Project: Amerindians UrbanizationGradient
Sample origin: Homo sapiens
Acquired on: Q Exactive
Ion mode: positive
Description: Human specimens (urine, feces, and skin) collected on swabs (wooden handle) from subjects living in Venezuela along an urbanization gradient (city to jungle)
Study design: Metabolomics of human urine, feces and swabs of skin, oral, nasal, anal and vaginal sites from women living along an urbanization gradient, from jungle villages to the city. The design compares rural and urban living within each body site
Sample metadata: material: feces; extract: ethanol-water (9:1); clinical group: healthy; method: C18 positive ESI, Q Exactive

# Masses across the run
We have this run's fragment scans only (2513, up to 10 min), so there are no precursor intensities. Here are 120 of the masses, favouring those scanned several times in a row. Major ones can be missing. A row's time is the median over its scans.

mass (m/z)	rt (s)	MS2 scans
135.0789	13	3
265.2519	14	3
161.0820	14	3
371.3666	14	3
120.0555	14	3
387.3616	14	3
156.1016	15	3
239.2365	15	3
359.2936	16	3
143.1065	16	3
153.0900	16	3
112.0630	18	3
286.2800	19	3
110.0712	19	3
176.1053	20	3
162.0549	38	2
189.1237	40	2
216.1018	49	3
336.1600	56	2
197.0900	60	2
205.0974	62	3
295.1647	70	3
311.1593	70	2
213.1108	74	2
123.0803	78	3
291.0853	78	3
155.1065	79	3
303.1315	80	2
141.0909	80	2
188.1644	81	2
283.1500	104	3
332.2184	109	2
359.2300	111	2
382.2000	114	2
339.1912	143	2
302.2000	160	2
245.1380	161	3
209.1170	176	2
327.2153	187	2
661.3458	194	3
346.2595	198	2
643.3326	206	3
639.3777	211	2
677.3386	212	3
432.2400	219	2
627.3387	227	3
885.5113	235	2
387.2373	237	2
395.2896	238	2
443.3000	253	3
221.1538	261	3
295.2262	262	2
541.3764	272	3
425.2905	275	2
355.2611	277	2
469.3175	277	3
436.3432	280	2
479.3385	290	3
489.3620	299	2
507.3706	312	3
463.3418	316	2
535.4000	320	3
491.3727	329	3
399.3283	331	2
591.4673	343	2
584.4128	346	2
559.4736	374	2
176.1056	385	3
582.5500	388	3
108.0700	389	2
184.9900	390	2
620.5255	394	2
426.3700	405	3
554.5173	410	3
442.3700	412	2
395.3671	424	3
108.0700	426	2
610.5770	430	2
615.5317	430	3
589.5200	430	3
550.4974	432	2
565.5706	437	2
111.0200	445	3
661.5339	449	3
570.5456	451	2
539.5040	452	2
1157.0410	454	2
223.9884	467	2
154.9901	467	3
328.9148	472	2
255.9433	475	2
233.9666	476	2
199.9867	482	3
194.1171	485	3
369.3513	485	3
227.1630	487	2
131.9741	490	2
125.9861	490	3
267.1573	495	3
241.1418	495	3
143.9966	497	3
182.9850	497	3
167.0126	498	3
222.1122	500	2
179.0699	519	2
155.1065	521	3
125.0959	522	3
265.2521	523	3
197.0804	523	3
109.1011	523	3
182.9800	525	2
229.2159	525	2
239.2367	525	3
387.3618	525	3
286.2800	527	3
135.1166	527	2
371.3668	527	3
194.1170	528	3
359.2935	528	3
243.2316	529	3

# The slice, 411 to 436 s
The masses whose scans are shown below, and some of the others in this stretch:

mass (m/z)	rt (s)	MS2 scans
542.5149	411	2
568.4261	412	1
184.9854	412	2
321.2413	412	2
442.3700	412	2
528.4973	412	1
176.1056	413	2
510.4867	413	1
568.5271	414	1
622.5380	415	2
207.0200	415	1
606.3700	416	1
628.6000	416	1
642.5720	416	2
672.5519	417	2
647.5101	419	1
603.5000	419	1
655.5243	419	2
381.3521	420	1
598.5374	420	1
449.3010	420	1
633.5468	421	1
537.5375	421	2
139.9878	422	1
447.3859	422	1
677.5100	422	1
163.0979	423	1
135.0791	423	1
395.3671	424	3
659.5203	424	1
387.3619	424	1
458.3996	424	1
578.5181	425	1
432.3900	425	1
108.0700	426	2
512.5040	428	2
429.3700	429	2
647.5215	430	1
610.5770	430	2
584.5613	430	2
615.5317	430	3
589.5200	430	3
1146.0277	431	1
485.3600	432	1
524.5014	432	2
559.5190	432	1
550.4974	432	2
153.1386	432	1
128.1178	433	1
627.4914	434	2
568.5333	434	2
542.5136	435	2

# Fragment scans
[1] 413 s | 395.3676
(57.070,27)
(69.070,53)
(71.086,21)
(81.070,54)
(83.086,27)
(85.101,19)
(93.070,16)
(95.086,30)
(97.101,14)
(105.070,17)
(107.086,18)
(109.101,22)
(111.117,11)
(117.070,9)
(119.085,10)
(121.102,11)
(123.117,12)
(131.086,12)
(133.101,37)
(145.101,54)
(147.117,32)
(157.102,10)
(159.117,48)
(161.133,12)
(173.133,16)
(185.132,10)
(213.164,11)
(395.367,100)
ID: Ion C29H47+, likely [M+H-2H2O]+ of C29H50O2; structure open. Confidence 0.86.
Peak assignments:
57.070: C4H9+
69.070: C5H9+
71.086: C5H11+
81.070: C6H9+
83.086: C6H11+
85.101: C6H13+
93.070: C7H9+
95.086: C7H11+
97.101: C7H13+
105.070: C8H9+
107.086: C8H11+
109.101: C8H13+
111.117: C8H15+
117.070: C9H9+
119.085: C9H11+
123.117: C9H15+
131.086: C10H11+
145.101: C11H13+
147.117: C11H15+
157.102: C12H13+
159.117: C12H15+
161.133: C12H17+
173.133: C13H17+
185.132: C14H17+
213.164: C16H21+
395.367: precursor

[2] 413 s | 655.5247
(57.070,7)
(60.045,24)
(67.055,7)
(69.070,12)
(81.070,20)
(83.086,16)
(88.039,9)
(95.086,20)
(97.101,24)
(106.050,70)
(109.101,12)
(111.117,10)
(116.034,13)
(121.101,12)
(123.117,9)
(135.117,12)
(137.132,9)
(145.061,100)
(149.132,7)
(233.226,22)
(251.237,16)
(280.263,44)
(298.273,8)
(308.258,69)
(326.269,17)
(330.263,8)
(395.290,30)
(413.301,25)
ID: Ion C37H71N2O7+, likely [M+H]+ of C37H70N2O7; structure open. Confidence 1.00.
Peak assignments:
57.070: C4H9+
60.045: C2H6NO+
67.055: C5H7+
69.070: C5H9+
81.070: C6H9+
83.086: C6H11+
88.039: C3H6NO2+
95.086: C7H11+
97.101: C7H13+
106.050: C3H8NO3+
109.101: C8H13+
111.117: C8H15+
116.034: C4H6NO3+
123.117: C9H15+
137.132: C10H17+
145.061: C5H9N2O3+
149.132: C11H17+
233.226: C17H29+
251.237: C17H31O+
280.263: C18H34NO+
298.273: C18H36NO2+
308.258: C19H34NO2+
326.269: C19H36NO3+
330.263: C18H36NO4+
395.290: C22H39N2O4+
413.301: C22H41N2O5+

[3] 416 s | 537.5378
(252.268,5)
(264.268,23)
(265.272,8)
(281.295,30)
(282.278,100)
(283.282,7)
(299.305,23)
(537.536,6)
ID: Ion formula probably C34H69N2O2+. Confidence 0.63.
Structure candidates for C34H68N2O2 [M+H]+, most likely first:
N-[2-(hexadecanoylamino)ethyl]hexadecanamide, CCCCCCCCCCCCCCCC(=O)NCCNC(=O)CCCCCCCCCCCCCCC, p=0.26
N-(2-aminoethyl)-N-hexadecanoylhexadecanamide, CCCCCCCCCCCCCCCC(=O)N(CCN)C(=O)CCCCCCCCCCCCCCC, p=0.04
not listed, p=0.70
Peak assignments:
252.268: C17H34N+
264.268: C18H34N+
281.295: C18H37N2+
282.278: C18H36NO+
299.305: C18H39N2O+
537.536: precursor

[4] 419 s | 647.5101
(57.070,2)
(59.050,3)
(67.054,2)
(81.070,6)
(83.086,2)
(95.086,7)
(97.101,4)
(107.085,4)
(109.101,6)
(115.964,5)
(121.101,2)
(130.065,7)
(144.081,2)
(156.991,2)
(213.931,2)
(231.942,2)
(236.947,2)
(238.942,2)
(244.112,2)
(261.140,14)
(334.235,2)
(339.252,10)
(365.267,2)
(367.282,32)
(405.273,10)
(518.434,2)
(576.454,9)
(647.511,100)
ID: Low-mass fragments fit 144.081 C10H10N+, 130.065 C9H8N+, 109.101 C8H13+, 107.085 C8H11+, 97.101 C7H13+, 95.086 C7H11+, 83.086 C6H11+, 81.070 C6H9+, 67.054 C5H7+, 59.050 C3H7O+, 57.070 C4H9+.

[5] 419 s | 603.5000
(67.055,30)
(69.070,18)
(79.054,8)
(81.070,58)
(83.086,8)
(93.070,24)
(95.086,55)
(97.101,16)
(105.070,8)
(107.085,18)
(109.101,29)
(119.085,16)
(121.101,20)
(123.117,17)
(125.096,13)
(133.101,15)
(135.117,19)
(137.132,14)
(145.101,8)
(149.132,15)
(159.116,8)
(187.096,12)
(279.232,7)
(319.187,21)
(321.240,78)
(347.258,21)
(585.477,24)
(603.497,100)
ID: Ion formula probably C38H67O5+. A better scan would help confirm this. Confidence 0.57.
Peak assignments:
67.055: C5H7+
69.070: C5H9+
79.054: C6H7+
81.070: C6H9+
83.086: C6H11+
93.070: C7H9+
95.086: C7H11+
97.101: C7H13+
105.070: C8H9+
107.085: C8H11+
109.101: C8H13+
119.085: C9H11+
123.117: C9H15+
125.096: C8H13O+
137.132: C10H17+
145.101: C11H13+
149.132: C11H17+
159.116: C12H15+
187.096: C9H15O4+
279.232: C18H31O2+
347.258: C22H35O3+
603.497: precursor

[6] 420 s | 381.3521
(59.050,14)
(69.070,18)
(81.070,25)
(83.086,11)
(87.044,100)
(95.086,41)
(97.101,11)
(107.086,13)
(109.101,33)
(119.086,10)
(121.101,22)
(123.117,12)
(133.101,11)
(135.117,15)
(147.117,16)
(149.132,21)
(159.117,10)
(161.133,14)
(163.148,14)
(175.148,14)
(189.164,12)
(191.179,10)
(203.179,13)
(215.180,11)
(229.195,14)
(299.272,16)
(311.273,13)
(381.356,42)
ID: Ion formula probably C28H45+. Another ion of the same compound would help confirm this. Confidence 0.86.
Peak assignments:
69.070: C5H9+
81.070: C6H9+
83.086: C6H11+
95.086: C7H11+
97.101: C7H13+
107.086: C8H11+
109.101: C8H13+
119.086: C9H11+
123.117: C9H15+
147.117: C11H15+
149.132: C11H17+
159.117: C12H15+
161.133: C12H17+
163.148: C12H19+
175.148: C13H19+
189.164: C14H21+
191.179: C14H23+
203.179: C15H23+
215.180: C16H23+
229.195: C17H25+
299.272: C22H35+
311.273: C23H35+
381.356: precursor

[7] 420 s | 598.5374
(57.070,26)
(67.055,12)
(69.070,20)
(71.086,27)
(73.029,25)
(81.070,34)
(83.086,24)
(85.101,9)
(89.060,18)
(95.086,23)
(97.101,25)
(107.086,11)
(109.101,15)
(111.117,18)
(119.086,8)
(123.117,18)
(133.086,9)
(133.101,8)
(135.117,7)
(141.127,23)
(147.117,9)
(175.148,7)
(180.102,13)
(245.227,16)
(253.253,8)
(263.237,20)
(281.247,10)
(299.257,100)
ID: Ion C36H72NO5+, likely [M+NH4]+ of C36H68O5; structure open. Confidence 0.86.
Peak assignments:
57.070: C4H9+
67.055: C5H7+
69.070: C5H9+
71.086: C5H11+
73.029: C3H5O2+
81.070: C6H9+
83.086: C6H11+
85.101: C6H13+
95.086: C7H11+
97.101: C7H13+
107.086: C8H11+
109.101: C8H13+
111.117: C8H15+
119.086: C9H11+
123.117: C9H15+
141.127: C9H17O+
147.117: C11H15+
175.148: C13H19+
180.102: C10H14NO2+
245.227: C18H29+
253.253: C17H33O+
263.237: C18H31O+
281.247: C18H33O2+
299.257: C18H35O3+

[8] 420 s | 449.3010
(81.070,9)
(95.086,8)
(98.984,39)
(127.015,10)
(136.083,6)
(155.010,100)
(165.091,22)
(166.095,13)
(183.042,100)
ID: Low-mass fragments fit 95.086 C7H11+, 81.070 C6H9+.

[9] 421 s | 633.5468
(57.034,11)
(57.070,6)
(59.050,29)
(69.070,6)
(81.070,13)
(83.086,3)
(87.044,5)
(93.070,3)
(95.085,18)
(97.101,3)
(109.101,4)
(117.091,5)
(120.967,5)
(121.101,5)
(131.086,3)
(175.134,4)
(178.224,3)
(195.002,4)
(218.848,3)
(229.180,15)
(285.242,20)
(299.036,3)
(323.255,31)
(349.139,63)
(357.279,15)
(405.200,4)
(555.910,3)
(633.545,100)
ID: Ion formula probably C40H73O5+. A better scan would help confirm this.

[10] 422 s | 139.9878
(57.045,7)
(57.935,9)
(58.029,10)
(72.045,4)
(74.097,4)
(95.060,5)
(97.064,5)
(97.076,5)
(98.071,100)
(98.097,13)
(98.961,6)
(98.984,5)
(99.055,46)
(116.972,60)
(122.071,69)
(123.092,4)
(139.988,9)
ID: Likely inorganic or metal-containing ion. A better scan would help confirm this. Confidence 0.78.

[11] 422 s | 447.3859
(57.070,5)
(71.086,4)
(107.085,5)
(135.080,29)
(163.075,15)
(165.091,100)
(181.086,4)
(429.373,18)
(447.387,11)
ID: [M+H]+ of C29H50O3; a weak lead is Tocopherylquinone, CC1=C(C)C(=O)C(CCC(C)(O)CCCC(C)CCCC(C)CCCC(C)C)=C(C)C1=O or something close to it. Confidence 0.50.
Peak assignments:
57.070: C4H9+
71.086: C5H11+
107.085: C8H11+
135.080: C9H11O+
163.075: C10H11O2+
165.091: C10H13O2+
181.086: C10H13O3+
429.373: C29H49O2+
447.387: precursor

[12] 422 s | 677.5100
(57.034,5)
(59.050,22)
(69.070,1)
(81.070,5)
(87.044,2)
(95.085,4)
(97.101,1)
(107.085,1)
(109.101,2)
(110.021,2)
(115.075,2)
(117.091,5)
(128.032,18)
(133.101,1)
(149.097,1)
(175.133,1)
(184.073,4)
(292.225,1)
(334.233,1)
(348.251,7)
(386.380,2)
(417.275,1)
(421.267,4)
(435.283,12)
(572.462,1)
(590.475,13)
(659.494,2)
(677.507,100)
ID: Comes out with scan 2, and the two masses fit one molecule, C37H70N2O7, as [M+H]+ there and [M+Na]+ here. [M+Na]+ of C37H70N2O7; a weak lead is CC(C)CCCCCCCCCCCC(=O)OC(CCCCCCCCCCCC(C)C)CC(=O)NCC(=O)NC(CO)C(=O)O or something close to it. Confidence 0.50.
Structure candidates for C37H70N2O7 [M+Na]+, most likely first:
CC(C)CCCCCCCCCCCC(=O)OC(CCCCCCCCCCCC(C)C)CC(=O)NCC(=O)NC(CO)C(=O)O, p=0.34
NAGlySer 15:0/17:0, CCCCCCCCCCCCCCC(=O)OC(CCCCCCCC)CCCCCCCC(=O)NCC(=O)NC(CO)C(=O)O, p=0.08
CCCC(C)CCCCCCCCCC(CC(=O)NCC(=O)NC(CO)C(=O)O)OC(=O)CCCCCCCCCCCC(C)C, p=0.04
not listed, p=0.54
Peak assignments:
57.034: C3H5O+
59.050: C3H7O+
69.070: C5H9+
81.070: C6H9+
87.044: C4H7O2+
95.085: C7H11+
97.101: C7H13+
107.085: C8H11+
109.101: C8H13+
110.021: C3H5NNaO2+
115.075: C6H11O2+
117.091: C6H13O2+
128.032: C3H7NNaO3+
149.097: C10H13O+
175.133: C9H19O3+
334.233: C18H33NNaO3+
386.380: C27H48N+
417.275: C22H38N2NaO4+
421.267: C21H38N2NaO5+
435.283: C22H40N2NaO5+
572.462: C34H63NNaO4+
659.494: C37H68N2NaO6+
677.507: precursor

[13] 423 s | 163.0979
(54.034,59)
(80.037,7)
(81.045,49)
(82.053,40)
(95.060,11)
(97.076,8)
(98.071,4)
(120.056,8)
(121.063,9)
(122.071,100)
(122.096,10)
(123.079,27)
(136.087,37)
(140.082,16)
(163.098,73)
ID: Ion formula C8H11N4+; adduct and structure open. Confidence 1.00.
Peak assignments:
54.034: C3H4N+
81.045: C4H5N2+
95.060: C5H7N2+
97.076: C5H9N2+
98.071: C4H8N3+
120.056: C6H6N3+
122.071: C6H8N3+
123.079: C6H9N3+•
136.087: C7H10N3+
163.098: precursor

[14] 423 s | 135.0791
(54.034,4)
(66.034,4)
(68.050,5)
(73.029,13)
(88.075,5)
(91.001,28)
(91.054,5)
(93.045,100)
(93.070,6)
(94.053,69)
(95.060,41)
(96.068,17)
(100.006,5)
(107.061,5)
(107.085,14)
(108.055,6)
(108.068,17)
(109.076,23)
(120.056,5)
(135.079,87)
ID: Ion formula probably C9H11O+. May be an in-source fragment. Much of the strong signal is not assigned to this ion.

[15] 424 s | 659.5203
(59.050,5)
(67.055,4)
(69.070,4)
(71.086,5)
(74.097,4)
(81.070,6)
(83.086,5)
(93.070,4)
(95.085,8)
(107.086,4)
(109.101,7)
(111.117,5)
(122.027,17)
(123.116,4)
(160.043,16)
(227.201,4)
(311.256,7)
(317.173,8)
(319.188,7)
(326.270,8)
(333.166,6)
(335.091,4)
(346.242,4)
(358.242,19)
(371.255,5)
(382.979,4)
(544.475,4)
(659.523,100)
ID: Ion formula probably C39H72NaO6+. A better scan would help confirm this. Confidence 0.80.
Peak assignments:
59.050: C3H7O+
67.055: C5H7+
69.070: C5H9+
71.086: C5H11+
81.070: C6H9+
83.086: C6H11+
93.070: C7H9+
95.085: C7H11+
107.086: C8H11+
109.101: C8H13+
111.117: C8H15+
123.116: C9H15+
227.201: C14H27O2+
371.255: C22H36NaO3+
659.523: precursor

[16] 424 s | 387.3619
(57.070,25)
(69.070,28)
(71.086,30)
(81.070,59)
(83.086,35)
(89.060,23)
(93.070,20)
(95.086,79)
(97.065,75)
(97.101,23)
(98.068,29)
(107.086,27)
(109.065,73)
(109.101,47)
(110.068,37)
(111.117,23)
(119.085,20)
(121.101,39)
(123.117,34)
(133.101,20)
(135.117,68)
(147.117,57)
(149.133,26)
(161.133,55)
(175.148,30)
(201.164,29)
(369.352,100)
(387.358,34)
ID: Ion C27H47O+, likely [M+H]+ of C27H46O; structure open. Confidence 0.97.
Peak assignments:
57.070: C4H9+
69.070: C5H9+
71.086: C5H11+
81.070: C6H9+
83.086: C6H11+
93.070: C7H9+
95.086: C7H11+
97.065: C6H9O+
97.101: C7H13+
107.086: C8H11+
109.065: C7H9O+
109.101: C8H13+
111.117: C8H15+
119.085: C9H11+
123.117: C9H15+
147.117: C11H15+
149.133: C11H17+
161.133: C12H17+
175.148: C13H19+
201.164: C15H21+
369.352: C27H45+
387.358: precursor

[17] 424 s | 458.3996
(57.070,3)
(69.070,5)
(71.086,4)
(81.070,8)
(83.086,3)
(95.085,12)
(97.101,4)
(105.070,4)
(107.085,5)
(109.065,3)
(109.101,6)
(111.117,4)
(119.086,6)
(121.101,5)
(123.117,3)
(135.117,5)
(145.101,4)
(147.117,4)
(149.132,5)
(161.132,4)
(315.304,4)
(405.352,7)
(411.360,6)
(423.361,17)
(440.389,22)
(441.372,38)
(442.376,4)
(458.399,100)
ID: Ion formula C30H52NO2+; adduct and structure open. Confidence 1.00.
Peak assignments:
57.070: C4H9+
69.070: C5H9+
71.086: C5H11+
81.070: C6H9+
83.086: C6H11+
95.085: C7H11+
97.101: C7H13+
105.070: C8H9+
107.085: C8H11+
109.065: C7H9O+
109.101: C8H13+
111.117: C8H15+
119.086: C9H11+
123.117: C9H15+
145.101: C11H13+
147.117: C11H15+
149.132: C11H17+
161.132: C12H17+
315.304: C23H39+
405.352: C30H45+
411.360: C29H47O+
423.361: C30H47O+
440.389: C30H50NO+
441.372: C30H49O2+
458.399: precursor

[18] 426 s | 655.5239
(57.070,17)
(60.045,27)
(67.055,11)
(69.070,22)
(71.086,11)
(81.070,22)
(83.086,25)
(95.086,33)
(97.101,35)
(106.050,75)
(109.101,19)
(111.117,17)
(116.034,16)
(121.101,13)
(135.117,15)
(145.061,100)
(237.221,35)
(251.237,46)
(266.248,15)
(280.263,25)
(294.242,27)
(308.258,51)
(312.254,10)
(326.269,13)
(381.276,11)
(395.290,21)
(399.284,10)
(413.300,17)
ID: Appears at about the same time as scan 12, and the two masses fit one molecule, C37H70N2O7, as [M+Na]+ there and [M+H]+ here. So this ion is probably C37H71N2O7+.
Peak assignments:
57.070: C4H9+
60.045: C2H6NO+
67.055: C5H7+
69.070: C5H9+
71.086: C5H11+
81.070: C6H9+
83.086: C6H11+
95.086: C7H11+
97.101: C7H13+
106.050: C3H8NO3+
109.101: C8H13+
111.117: C8H15+
116.034: C4H6NO3+
145.061: C5H9N2O3+
237.221: C16H29O+
251.237: C17H31O+
266.248: C17H32NO+
280.263: C18H34NO+
294.242: C18H32NO2+
308.258: C19H34NO2+
312.254: C18H34NO3+
326.269: C19H36NO3+
381.276: C21H37N2O4+
395.290: C22H39N2O4+
399.284: C21H39N2O5+
413.300: C22H41N2O5+

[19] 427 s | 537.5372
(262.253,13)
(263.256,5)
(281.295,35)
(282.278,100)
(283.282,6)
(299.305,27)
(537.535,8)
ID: Likely N-[2-(hexadecanoylamino)ethyl]hexadecanamide, CCCCCCCCCCCCCCCC(=O)NCCNC(=O)CCCCCCCCCCCCCCC or a close isomer (C34H68N2O2, [M+H]+). Confidence 0.71.
Peak assignments:
262.253: C18H32N+
281.295: C18H37N2+
282.278: C18H36NO+
299.305: C18H39N2O+
537.535: precursor

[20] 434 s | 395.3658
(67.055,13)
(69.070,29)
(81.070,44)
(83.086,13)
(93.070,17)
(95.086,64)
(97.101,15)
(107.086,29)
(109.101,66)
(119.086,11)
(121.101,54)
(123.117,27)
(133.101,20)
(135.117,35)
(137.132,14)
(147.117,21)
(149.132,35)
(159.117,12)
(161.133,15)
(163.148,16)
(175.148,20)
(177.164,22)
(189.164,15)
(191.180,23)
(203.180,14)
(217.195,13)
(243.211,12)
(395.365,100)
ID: Ion formula C29H47+; adduct and structure open. Confidence 0.99. Likely class: Steroids and steroid derivatives.
Peak assignments:
67.055: C5H7+
69.070: C5H9+
81.070: C6H9+
83.086: C6H11+
93.070: C7H9+
95.086: C7H11+
97.101: C7H13+
107.086: C8H11+
109.101: C8H13+
119.086: C9H11+
123.117: C9H15+
137.132: C10H17+
147.117: C11H15+
149.132: C11H17+
159.117: C12H15+
161.133: C12H17+
163.148: C12H19+
175.148: C13H19+
177.164: C13H21+
189.164: C14H21+
191.180: C14H23+
203.180: C15H23+
217.195: C16H25+
243.211: C18H27+
395.365: precursor

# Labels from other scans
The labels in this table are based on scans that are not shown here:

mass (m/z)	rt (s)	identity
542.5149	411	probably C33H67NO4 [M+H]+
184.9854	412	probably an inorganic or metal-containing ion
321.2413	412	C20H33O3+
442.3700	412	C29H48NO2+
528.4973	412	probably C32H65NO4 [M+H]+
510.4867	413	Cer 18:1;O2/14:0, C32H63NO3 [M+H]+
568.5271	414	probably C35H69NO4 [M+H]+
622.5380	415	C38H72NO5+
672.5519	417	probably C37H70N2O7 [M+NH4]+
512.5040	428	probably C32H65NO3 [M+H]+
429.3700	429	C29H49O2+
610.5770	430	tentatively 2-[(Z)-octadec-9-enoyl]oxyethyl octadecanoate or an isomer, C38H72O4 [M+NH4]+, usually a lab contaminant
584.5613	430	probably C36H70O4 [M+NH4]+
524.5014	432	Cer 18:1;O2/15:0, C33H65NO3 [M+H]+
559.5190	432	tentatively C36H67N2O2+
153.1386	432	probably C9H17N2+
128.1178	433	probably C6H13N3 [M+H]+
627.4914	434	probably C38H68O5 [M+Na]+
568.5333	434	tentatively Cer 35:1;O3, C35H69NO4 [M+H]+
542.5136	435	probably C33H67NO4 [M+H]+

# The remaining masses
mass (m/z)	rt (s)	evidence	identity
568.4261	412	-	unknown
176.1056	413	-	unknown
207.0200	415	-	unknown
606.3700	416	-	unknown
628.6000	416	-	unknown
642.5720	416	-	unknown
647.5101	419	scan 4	unknown
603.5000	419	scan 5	tentatively C38H67O5+
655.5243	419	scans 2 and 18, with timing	probably [M+H]+ of the molecule that gives 677.5100 (C37H70N2O7)
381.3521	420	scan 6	tentatively C28H45+
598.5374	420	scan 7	probably C36H68O5 [M+NH4]+
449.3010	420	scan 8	unknown
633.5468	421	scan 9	tentatively C40H73O5+
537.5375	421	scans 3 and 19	likely N-[2-(hexadecanoylamino)ethyl]hexadecanamide or an isomer, C34H68N2O2 [M+H]+, usually a lab contaminant
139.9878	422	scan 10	probably an inorganic or metal-containing ion
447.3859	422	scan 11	tentatively Tocopherylquinone or an isomer, C29H50O3 [M+H]+
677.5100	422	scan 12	tentatively CC(C)CCCCCCCCCCCC(=O)OC(CCCCCCCCCCCC(C)C)CC(=O)NCC(=O)NC(CO)C(=O)O or an isomer, C37H70N2O7 [M+Na]+
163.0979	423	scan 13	C8H11N4+
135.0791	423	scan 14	tentatively C9H11O+ (the spectrum may be mixed)
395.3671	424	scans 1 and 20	probably C29H50O2 [M+H-2H2O]+
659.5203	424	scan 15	tentatively C39H72NaO6+
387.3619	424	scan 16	probably C27H46O [M+H]+
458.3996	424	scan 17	C30H52NO2+
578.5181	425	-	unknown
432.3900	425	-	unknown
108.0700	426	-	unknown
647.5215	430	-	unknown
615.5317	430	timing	probably [M+Na]+ of the molecule that gives 610.5770 (C38H72O4), usually a lab contaminant
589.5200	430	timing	probably [M+Na]+ of the molecule that gives 584.5613 (C36H70O4)
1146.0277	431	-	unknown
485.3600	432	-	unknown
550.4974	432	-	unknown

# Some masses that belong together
- At 422 s, 2 masses probably come from one molecule, tentatively CC(C)CCCCCCCCCCCC(=O)OC(CCCCCCCCCCCC(C)C)CC(=O)NCC(=O)NC(CO)C(=O)O or an isomer (C37H70N2O7): 677.5100 [M+Na]+ and 655.5243 [M+H]+.
- At 430 s, 2 masses probably come from one molecule, tentatively 2-[(Z)-octadec-9-enoyl]oxyethyl octadecanoate or an isomer (C38H72O4), usually a lab contaminant: 610.5770 [M+NH4]+ and 615.5317 [M+Na]+.
- At 430 s, 2 masses probably come from one molecule, C36H70O4: 584.5613 [M+NH4]+ and 589.5200 [M+Na]+.